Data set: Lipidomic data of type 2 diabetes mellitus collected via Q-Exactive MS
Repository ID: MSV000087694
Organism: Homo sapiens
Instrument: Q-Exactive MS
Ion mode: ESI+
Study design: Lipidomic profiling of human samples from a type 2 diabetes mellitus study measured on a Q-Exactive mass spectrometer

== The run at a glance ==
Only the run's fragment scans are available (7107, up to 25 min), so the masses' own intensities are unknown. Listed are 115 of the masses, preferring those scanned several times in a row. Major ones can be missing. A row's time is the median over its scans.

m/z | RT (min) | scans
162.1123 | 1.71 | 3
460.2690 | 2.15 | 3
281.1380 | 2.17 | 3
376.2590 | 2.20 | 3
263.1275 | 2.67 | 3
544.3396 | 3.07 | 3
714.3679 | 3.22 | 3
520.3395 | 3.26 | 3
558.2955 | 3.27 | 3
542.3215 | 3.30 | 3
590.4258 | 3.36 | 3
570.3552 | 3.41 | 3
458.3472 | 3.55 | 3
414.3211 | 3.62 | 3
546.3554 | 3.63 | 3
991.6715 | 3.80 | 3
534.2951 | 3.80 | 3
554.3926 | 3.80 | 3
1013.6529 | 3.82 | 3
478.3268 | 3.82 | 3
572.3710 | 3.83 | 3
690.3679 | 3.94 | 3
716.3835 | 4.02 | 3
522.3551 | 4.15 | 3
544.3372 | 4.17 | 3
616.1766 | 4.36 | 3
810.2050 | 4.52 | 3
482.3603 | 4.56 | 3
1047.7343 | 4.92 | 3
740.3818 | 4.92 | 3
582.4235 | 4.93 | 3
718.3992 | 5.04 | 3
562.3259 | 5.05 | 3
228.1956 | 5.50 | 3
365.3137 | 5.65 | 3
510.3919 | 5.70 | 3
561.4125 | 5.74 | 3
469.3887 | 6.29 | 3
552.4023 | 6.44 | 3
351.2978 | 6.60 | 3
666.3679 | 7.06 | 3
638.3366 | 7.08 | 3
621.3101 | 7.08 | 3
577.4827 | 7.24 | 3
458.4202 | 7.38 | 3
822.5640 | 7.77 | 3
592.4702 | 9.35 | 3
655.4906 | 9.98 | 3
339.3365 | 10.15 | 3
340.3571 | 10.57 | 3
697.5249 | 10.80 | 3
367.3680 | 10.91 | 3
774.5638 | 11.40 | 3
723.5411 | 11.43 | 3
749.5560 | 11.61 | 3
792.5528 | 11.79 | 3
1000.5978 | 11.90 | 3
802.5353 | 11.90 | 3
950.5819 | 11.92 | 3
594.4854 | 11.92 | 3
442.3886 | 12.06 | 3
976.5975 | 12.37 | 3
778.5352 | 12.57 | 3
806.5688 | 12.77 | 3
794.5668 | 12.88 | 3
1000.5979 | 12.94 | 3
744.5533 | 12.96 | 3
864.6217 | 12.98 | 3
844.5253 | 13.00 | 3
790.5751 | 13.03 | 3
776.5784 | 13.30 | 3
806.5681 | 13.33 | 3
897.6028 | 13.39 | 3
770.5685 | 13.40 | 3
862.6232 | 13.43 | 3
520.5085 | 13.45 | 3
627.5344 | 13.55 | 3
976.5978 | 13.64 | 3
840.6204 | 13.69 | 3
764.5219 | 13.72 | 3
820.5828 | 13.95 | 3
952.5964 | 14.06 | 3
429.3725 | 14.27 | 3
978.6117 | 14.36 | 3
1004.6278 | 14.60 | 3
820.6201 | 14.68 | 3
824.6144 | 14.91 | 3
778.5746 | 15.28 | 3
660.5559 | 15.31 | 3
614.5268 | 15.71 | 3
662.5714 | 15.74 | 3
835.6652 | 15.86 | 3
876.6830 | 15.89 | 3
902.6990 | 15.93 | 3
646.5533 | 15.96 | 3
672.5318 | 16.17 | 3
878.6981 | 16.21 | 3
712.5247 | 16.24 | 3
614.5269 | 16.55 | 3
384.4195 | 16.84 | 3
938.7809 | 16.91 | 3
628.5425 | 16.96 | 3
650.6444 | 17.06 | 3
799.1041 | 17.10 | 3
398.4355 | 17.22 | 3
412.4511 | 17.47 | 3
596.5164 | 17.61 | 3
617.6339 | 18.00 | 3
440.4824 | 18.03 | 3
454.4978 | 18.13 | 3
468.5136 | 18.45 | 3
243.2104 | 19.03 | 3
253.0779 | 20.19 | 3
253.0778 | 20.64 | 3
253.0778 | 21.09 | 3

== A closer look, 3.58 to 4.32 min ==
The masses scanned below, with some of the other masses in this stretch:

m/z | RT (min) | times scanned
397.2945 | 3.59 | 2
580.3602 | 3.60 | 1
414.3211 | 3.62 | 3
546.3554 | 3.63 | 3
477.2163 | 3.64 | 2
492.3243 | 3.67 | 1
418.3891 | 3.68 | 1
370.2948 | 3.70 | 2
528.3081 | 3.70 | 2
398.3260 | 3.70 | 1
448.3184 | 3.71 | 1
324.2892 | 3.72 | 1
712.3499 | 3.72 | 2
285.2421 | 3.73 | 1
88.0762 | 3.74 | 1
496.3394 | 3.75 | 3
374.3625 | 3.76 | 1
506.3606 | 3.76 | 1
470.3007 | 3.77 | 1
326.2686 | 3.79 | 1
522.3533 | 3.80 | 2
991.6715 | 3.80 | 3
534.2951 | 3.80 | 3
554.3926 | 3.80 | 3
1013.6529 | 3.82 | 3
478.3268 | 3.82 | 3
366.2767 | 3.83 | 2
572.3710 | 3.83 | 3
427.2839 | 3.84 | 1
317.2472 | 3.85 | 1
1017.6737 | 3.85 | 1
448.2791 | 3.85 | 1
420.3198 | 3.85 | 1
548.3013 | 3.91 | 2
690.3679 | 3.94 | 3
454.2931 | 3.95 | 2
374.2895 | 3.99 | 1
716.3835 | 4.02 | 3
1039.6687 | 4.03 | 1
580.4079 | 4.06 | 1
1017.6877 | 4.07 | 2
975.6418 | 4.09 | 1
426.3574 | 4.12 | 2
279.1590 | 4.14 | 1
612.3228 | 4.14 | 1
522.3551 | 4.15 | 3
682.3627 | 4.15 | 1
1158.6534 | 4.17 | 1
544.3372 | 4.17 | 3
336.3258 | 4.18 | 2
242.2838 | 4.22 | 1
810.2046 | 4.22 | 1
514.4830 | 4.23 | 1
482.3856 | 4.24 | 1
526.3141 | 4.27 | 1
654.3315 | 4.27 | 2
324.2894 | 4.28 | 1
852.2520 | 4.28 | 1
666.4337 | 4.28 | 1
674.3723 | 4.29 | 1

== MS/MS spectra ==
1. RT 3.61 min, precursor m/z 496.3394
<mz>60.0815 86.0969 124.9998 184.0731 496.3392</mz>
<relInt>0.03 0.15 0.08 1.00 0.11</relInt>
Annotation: Composition C24H51NO7P+; not identified further. (p = 1.00). Likely class: Glycerophospholipids.
Annotated peaks:
- 496.3392: precursor
- 184.0731: C5H15NO4P+
- 124.9998: C2H6O4P+
- 86.0969: C5H12N+

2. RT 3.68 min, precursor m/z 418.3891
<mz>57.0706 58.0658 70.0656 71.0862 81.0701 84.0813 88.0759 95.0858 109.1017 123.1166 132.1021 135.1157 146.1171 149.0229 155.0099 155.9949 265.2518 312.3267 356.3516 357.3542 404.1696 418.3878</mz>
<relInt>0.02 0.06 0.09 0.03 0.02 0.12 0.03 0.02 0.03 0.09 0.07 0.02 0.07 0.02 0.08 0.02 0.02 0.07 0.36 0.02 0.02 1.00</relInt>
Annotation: Tentative composition C24H52NO4+. A better scan would help confirm this. (p = 0.87).
Annotated peaks:
- 418.3878: precursor
- 312.3267: C20H42NO+ (C4H10O3 lost)
- 146.1171: C7H16NO2+
- 132.1021: C6H14NO2+
- 123.1166: C9H15+
- 109.1017: C8H13+
- 95.0858: C7H11+
- 88.0759: C4H10NO+
- 84.0813: C5H10N+
- 81.0701: C6H9+
- 71.0862: C5H11+
- 70.0656: C4H8N+
- 58.0658: C3H8N+
- 57.0706: C4H9+

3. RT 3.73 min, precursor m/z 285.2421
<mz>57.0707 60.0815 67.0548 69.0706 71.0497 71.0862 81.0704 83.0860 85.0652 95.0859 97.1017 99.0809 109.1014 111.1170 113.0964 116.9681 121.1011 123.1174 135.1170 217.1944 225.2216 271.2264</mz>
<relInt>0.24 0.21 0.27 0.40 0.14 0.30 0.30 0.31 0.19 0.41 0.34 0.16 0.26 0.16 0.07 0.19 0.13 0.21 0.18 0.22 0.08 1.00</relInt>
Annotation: C17H33O3+; most likely C17H32O3 as [M+H]+. No structure assigned. (p = 0.90).
Candidates for C17H32O3 [M+H]+, with the chance of each:
- methyl 12-oxohexadecanoate, CCCCC(=O)CCCCCCCCCCC(=O)OC (0.10)
- methyl 11-oxohexadecanoate, CCCCCC(=O)CCCCCCCCCC(=O)OC (0.03)
- not listed (0.87)
Annotated peaks:
- 225.2216: C15H29O+ (C2H4O2 lost)
- 135.1170: C10H15+
- 123.1174: C9H15+ (C8H18O3 lost)
- 121.1011: C9H13+
- 113.0964: C7H13O+ (C10H20O2 lost)
- 111.1170: C8H15+ (C9H18O3 lost)
- 109.1014: C8H13+ (C9H20O3 lost)
- 99.0809: C6H11O+ (C11H22O2 lost)
- 97.1017: C7H13+ (C10H20O3 lost)
- 95.0859: C7H11+ (C10H22O3 lost)
- 85.0652: C5H9O+
- 83.0860: C6H11+
- 81.0704: C6H9+
- 71.0862: C5H11+
- 71.0497: C4H7O+
- 69.0706: C5H9+
- 67.0548: C5H7+
- 57.0707: C4H9+

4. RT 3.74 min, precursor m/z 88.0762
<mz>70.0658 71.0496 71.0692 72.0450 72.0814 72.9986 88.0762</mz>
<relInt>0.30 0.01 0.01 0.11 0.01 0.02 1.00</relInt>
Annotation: C4H10NO+; most likely C4H9NO as [M+H]+. No structure assigned. (p = 0.83).
Annotated peaks:
- 88.0762: precursor
- 72.0450: C3H6NO+ (CH4 lost)
- 70.0658: C4H8N+ (H2O lost)

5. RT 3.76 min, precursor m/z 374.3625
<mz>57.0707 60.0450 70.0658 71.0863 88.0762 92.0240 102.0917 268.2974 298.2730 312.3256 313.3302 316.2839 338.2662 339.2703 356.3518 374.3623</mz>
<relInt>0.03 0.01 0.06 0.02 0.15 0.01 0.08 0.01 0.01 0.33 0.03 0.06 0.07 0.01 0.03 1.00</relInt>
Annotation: Composition C22H48NO3+; not identified further.

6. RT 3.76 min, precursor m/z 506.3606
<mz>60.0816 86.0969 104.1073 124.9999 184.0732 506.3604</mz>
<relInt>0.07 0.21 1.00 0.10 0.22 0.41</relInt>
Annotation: Probably LPC O-18:2, C26H52NO6P, as [M+H]+. (p = 0.78).
Annotated peaks:
- 506.3604: precursor
- 184.0732: C5H15NO4P+
- 124.9999: C2H6O4P+
- 104.1073: C5H14NO+
- 86.0969: C5H12N+
- 60.0816: C3H10N+

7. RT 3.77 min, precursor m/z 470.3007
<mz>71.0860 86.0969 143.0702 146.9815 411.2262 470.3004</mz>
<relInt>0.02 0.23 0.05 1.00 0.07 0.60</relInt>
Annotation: Tentative composition C23H46NNaO5P+. Another ion of the same compound would help confirm this. (p = 0.72).
Annotated peaks:
- 470.3004: precursor
- 146.9815: C2H5NaO4P+
- 86.0969: C5H12N+

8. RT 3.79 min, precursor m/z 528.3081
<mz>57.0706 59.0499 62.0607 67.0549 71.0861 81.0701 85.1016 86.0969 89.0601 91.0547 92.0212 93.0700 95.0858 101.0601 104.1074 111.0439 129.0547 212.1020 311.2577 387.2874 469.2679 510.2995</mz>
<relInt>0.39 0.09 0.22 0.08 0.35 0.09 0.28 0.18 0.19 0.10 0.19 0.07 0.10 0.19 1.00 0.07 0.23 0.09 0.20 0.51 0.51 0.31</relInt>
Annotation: C27H47NO7P+; most likely C27H46NO7P as [M+H]+. No structure assigned. (p = 0.89). Likely class: Glycerophospholipids.
Annotated peaks:
- 510.2995: C27H45NO6P+ (H2O lost)
- 129.0547: C6H9O3+
- 111.0439: C6H7O2+
- 104.1074: C5H14NO+
- 101.0601: C5H9O2+
- 95.0858: C7H11+
- 93.0700: C7H9+
- 91.0547: C7H7+
- 86.0969: C5H12N+
- 85.1016: C6H13+
- 81.0701: C6H9+
- 71.0861: C5H11+
- 67.0549: C5H7+
- 62.0607: C2H8NO+
- 59.0499: C3H7O+
- 57.0706: C4H9+

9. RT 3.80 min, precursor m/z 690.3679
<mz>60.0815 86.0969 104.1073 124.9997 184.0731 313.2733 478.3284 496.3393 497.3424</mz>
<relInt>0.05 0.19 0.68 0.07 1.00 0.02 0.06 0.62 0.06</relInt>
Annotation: Low-mass fragments fit 104.1073 C5H14NO+, 86.0969 C5H12N+. Possible markers: 104.1073 (choline).

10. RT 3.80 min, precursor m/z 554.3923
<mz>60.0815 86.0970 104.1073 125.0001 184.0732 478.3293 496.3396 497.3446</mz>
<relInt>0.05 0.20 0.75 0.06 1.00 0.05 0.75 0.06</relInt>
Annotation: C26H57N3O7P+; most likely C26H53N2O7P as [M+NH4]+. No structure assigned. (p = 0.72).
Annotated peaks:
- 496.3396: C24H51NO7P+ (C2H6N2 lost)
- 478.3293: C24H49NO6P+ (C2H8N2O lost)
- 184.0732: C5H15NO4P+
- 125.0001: C2H6O4P+
- 104.1073: C5H14NO+
- 86.0970: C5H12N+
- 60.0815: C3H10N+

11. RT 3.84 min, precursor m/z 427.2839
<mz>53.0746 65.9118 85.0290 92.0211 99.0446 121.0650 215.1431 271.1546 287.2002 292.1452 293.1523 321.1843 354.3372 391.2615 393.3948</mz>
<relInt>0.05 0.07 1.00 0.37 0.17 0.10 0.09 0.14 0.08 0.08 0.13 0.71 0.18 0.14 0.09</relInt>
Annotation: Tentative composition C27H39O4+. Another ion of the same compound would help confirm this.

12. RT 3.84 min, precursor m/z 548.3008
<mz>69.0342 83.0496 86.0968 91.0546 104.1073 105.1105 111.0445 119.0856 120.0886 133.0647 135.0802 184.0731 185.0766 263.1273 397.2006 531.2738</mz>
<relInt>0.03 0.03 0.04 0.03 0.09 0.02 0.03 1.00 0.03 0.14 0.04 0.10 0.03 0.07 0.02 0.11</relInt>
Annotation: Tentative composition C33H42NO6+. (p = 0.57).
Annotated peaks:
- 531.2738: C33H39O6+ (NH3 lost)
- 133.0647: C9H9O+
- 119.0856: C9H11+

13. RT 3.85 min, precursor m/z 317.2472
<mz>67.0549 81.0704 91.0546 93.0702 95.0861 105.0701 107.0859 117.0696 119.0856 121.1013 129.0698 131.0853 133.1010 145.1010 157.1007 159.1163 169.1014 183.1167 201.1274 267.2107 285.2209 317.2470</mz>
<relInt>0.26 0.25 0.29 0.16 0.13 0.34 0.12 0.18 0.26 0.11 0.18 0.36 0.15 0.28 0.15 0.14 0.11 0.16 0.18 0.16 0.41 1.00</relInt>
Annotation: Composition C21H33O2+; not identified further. (p = 1.00).
Annotated peaks:
- 317.2470: precursor
- 267.2107: C20H27+
- 201.1274: C14H17O+ (C7H16O lost)
- 169.1014: C13H13+
- 159.1163: C12H15+ (C9H18O2 lost)
- 157.1007: C12H13+ (C9H20O2 lost)
- 145.1010: C11H13+ (C10H20O2 lost)
- 133.1010: C10H13+ (C11H20O2 lost)
- 131.0853: C10H11+ (C11H22O2 lost)
- 129.0698: C10H9+ (C11H24O2 lost)
- 121.1013: C9H13+ (C12H20O2 lost)
- 119.0856: C9H11+ (C12H22O2 lost)
- 117.0696: C9H9+
- 107.0859: C8H11+
- 105.0701: C8H9+
- 95.0861: C7H11+
- 93.0702: C7H9+
- 91.0546: C7H7+
- 81.0704: C6H9+
- 67.0549: C5H7+

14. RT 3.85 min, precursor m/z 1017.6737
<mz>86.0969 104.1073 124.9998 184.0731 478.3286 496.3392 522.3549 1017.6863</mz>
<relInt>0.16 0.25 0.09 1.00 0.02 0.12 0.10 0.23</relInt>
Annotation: Low-mass fragments fit 104.1073 C5H14NO+, 86.0969 C5H12N+. Possible markers: 104.1073 (choline).

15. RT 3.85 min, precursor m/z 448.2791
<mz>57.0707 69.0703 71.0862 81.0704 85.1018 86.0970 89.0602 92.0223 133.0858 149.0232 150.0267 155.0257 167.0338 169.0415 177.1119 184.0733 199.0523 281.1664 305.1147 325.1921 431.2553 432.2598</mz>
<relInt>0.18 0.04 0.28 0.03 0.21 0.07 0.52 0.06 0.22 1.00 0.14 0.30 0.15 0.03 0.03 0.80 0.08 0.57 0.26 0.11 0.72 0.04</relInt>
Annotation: Low-mass fragments fit 149.0232 C8H5O3+, 133.0858 C6H13O3+, 89.0602 C4H9O2+, 86.0970 C5H12N+, 85.1018 C6H13+, 71.0862 C5H11+. Possible markers: 149.0232 (phthalate), 133.0858 (polyethylene glycol unit), 89.0602 (polyethylene glycol unit).

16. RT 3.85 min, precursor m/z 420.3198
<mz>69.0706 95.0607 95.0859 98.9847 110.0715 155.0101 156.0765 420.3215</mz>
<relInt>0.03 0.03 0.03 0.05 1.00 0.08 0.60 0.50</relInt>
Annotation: Tentatively the lipid FA 18:1 amide of histidine (C24H41N3O3, [M+H]+). (p = 0.53).
Annotated peaks:
- 420.3215: precursor
- 156.0765: C6H10N3O2+
- 110.0715: C5H8N3+

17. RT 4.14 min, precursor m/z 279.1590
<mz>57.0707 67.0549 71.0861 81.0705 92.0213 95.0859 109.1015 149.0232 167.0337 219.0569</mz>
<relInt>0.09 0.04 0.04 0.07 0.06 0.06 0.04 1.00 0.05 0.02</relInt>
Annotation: Tentatively Dibutyl phthalate, CCCCOC(=O)c1ccccc1C(=O)OCCCC or a related isomer (C16H22O4, [M+H]+). (p = 0.66). Likely class: Benzene and substituted derivatives.
Annotated peaks:
- 167.0337: C8H7O4+ (C8H16 lost)
- 149.0232: C8H5O3+ (C8H18O lost)
- 95.0859: C7H11+ (C9H12O4 lost)
- 81.0705: C6H9+ (C10H14O4 lost)
- 67.0549: C5H7+
- 57.0707: C4H9+

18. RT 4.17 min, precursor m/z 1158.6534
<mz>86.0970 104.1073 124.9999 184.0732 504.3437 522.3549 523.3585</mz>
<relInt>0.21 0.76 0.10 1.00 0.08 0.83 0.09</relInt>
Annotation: Low-mass fragments fit 104.1073 C5H14NO+, 86.0970 C5H12N+. Possible markers: 104.1073 (choline).

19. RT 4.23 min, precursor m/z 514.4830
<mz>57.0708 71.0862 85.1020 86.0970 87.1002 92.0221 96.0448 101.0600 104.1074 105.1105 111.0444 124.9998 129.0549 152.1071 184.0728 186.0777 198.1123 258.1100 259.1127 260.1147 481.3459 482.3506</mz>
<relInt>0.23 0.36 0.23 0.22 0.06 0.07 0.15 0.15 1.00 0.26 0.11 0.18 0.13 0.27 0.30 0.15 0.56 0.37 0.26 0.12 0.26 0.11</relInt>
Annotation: Low-mass fragments fit 152.1071 C9H14NO+, 129.0549 C6H9O3+, 111.0444 C6H7O2+, 104.1074 C5H14NO+, 101.0600 C5H9O2+, 96.0448 C5H6NO+, 86.0970 C5H12N+, 71.0862 C5H11+. Possible markers: 104.1074 (choline).

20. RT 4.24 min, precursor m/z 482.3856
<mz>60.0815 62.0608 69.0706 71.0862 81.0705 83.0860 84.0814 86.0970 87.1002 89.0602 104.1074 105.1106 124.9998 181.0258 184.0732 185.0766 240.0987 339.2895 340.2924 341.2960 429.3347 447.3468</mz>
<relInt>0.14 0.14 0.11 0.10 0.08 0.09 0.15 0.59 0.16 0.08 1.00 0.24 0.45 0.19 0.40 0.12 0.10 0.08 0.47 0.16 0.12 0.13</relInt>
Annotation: Low-mass fragments fit 104.1074 C5H14NO+, 89.0602 C4H9O2+, 86.0970 C5H12N+, 84.0814 C5H10N+, 83.0860 C6H11+, 81.0705 C6H9+, 71.0862 C5H11+, 69.0706 C5H9+. Possible markers: 104.1074 (choline), 84.0814 (lysine or pipecolate immonium).

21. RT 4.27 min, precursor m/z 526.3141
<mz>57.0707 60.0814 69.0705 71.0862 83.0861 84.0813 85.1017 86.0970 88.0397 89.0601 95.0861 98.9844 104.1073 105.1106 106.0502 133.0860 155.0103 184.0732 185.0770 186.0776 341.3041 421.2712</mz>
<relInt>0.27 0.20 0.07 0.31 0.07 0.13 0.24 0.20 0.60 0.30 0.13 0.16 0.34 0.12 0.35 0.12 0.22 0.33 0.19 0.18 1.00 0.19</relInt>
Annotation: Composition C24H49NO9P+; not identified further. (p = 1.00). Likely class: Glycerophospholipids.
Annotated peaks:
- 421.2712: C21H42O6P+ (C3H7NO3 lost)
- 184.0732: C5H15NO4P+
- 155.0103: C3H8O5P+
- 133.0860: C6H13O3+
- 106.0502: C3H8NO3+
- 104.1073: C5H14NO+
- 98.9844: H4O4P+
- 95.0861: C7H11+
- 89.0601: C4H9O2+
- 88.0397: C3H6NO2+
- 86.0970: C5H12N+
- 85.1017: C6H13+
- 84.0813: C5H10N+
- 83.0861: C6H11+
- 71.0862: C5H11+
- 69.0705: C5H9+
- 60.0814: C3H10N+
- 57.0707: C4H9+

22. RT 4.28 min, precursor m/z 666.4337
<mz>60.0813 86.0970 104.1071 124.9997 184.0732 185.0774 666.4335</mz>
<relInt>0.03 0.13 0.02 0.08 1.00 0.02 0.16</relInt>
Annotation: Tentatively the lipid PC 25:1;O2 (C33H64NO10P, [M+H]+). (p = 0.70).
Annotated peaks:
- 666.4335: precursor
- 184.0732: C5H15NO4P+
- 124.9997: C2H6O4P+
- 86.0970: C5H12N+

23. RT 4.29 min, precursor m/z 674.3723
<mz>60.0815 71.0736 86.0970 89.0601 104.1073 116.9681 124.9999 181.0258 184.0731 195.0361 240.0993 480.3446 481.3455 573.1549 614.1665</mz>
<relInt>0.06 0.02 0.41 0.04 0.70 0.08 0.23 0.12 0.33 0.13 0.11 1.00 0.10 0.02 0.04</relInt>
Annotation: Low-mass fragments fit 104.1073 C5H14NO+, 86.0970 C5H12N+, 60.0815 C3H10N+. Possible markers: 104.1073 (choline).

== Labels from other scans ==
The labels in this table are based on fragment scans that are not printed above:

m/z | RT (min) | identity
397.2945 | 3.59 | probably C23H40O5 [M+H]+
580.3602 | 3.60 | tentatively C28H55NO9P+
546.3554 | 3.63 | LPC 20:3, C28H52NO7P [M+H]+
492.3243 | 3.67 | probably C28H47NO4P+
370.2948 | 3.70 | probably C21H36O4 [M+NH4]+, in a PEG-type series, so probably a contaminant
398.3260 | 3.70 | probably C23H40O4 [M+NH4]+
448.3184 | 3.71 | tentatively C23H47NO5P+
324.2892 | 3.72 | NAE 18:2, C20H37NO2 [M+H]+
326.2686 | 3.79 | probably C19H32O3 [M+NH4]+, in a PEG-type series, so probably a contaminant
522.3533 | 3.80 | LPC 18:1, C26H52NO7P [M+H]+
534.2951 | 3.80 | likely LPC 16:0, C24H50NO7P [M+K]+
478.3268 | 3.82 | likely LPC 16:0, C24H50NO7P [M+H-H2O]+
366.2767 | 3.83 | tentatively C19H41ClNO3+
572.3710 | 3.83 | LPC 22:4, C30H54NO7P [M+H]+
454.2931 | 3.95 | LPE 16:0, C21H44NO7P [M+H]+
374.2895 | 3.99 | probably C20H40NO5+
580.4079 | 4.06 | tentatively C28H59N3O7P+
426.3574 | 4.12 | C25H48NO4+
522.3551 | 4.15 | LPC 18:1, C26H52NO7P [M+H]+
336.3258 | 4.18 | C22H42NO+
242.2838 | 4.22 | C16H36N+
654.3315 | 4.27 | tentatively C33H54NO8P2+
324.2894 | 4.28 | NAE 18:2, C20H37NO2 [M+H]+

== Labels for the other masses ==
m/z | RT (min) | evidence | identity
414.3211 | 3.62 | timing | probably [M+NH4]+ of the molecule that gives 397.2945 (C23H40O5)
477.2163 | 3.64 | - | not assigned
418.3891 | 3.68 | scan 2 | tentatively C24H52NO4+
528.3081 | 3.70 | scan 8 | probably C27H46NO7P [M+H]+
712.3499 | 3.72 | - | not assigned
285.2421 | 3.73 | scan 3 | probably C17H32O3 [M+H]+
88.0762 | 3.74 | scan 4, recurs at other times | probably C4H9NO [M+H]+ (perhaps background, or a peak's tail)
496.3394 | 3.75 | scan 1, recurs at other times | C24H51NO7P+ (perhaps background, or a peak's tail)
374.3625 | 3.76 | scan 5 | probably C22H48NO3+
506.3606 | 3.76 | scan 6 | likely LPC O-18:2, C26H52NO6P [M+H]+
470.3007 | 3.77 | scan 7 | tentatively C23H46NNaO5P+
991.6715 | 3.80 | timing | probably [2M+H]+ of the molecule that gives 534.2951 (likely LPC 16:0)
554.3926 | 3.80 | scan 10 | probably C26H53N2O7P [M+NH4]+
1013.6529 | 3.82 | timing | probably [2M+Na]+ of the molecule that gives 534.2951 (likely LPC 16:0)
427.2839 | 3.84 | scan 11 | tentatively C27H39O4+
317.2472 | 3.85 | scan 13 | C21H33O2+
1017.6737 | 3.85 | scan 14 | not assigned
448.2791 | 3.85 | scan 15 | not assigned
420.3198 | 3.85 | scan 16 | tentatively FA 18:1 amide of histidine, C24H41N3O3 [M+H]+
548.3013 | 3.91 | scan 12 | tentatively C33H42NO6+
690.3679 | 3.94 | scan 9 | not assigned
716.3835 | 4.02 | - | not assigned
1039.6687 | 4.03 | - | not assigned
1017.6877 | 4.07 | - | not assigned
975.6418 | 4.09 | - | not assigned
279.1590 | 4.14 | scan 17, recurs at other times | tentatively Dibutyl phthalate or an isomer, C16H22O4 [M+H]+, usually a lab contaminant (perhaps background, or a peak's tail)
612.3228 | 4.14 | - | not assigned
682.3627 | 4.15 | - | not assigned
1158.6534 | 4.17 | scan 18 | not assigned
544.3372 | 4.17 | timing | probably [M+Na]+ of the molecule that gives 522.3551 (LPC 18:1)
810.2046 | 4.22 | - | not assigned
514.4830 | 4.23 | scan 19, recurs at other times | not assigned (perhaps background, or a peak's tail)
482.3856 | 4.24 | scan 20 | not assigned
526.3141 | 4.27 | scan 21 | C24H49NO9P+
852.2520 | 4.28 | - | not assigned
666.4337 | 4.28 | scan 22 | tentatively PC 25:1;O2, C33H64NO10P [M+H]+
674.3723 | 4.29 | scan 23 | not assigned

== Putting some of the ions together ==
- At 3.59 min, 2 masses probably come from one molecule, C23H40O5: 397.2945 [M+H]+ and 414.3211 [M+NH4]+.
- At 3.80 min, 3 masses probably come from one molecule, likely LPC 16:0 (C24H50NO7P): 534.2951 [M+K]+, 991.6715 [2M+H]+ and 1013.6529 [2M+Na]+.
- At 4.15 min, 2 masses probably come from one molecule, LPC 18:1 (C26H52NO7P): 522.3551 [M+H]+ and 544.3372 [M+Na]+.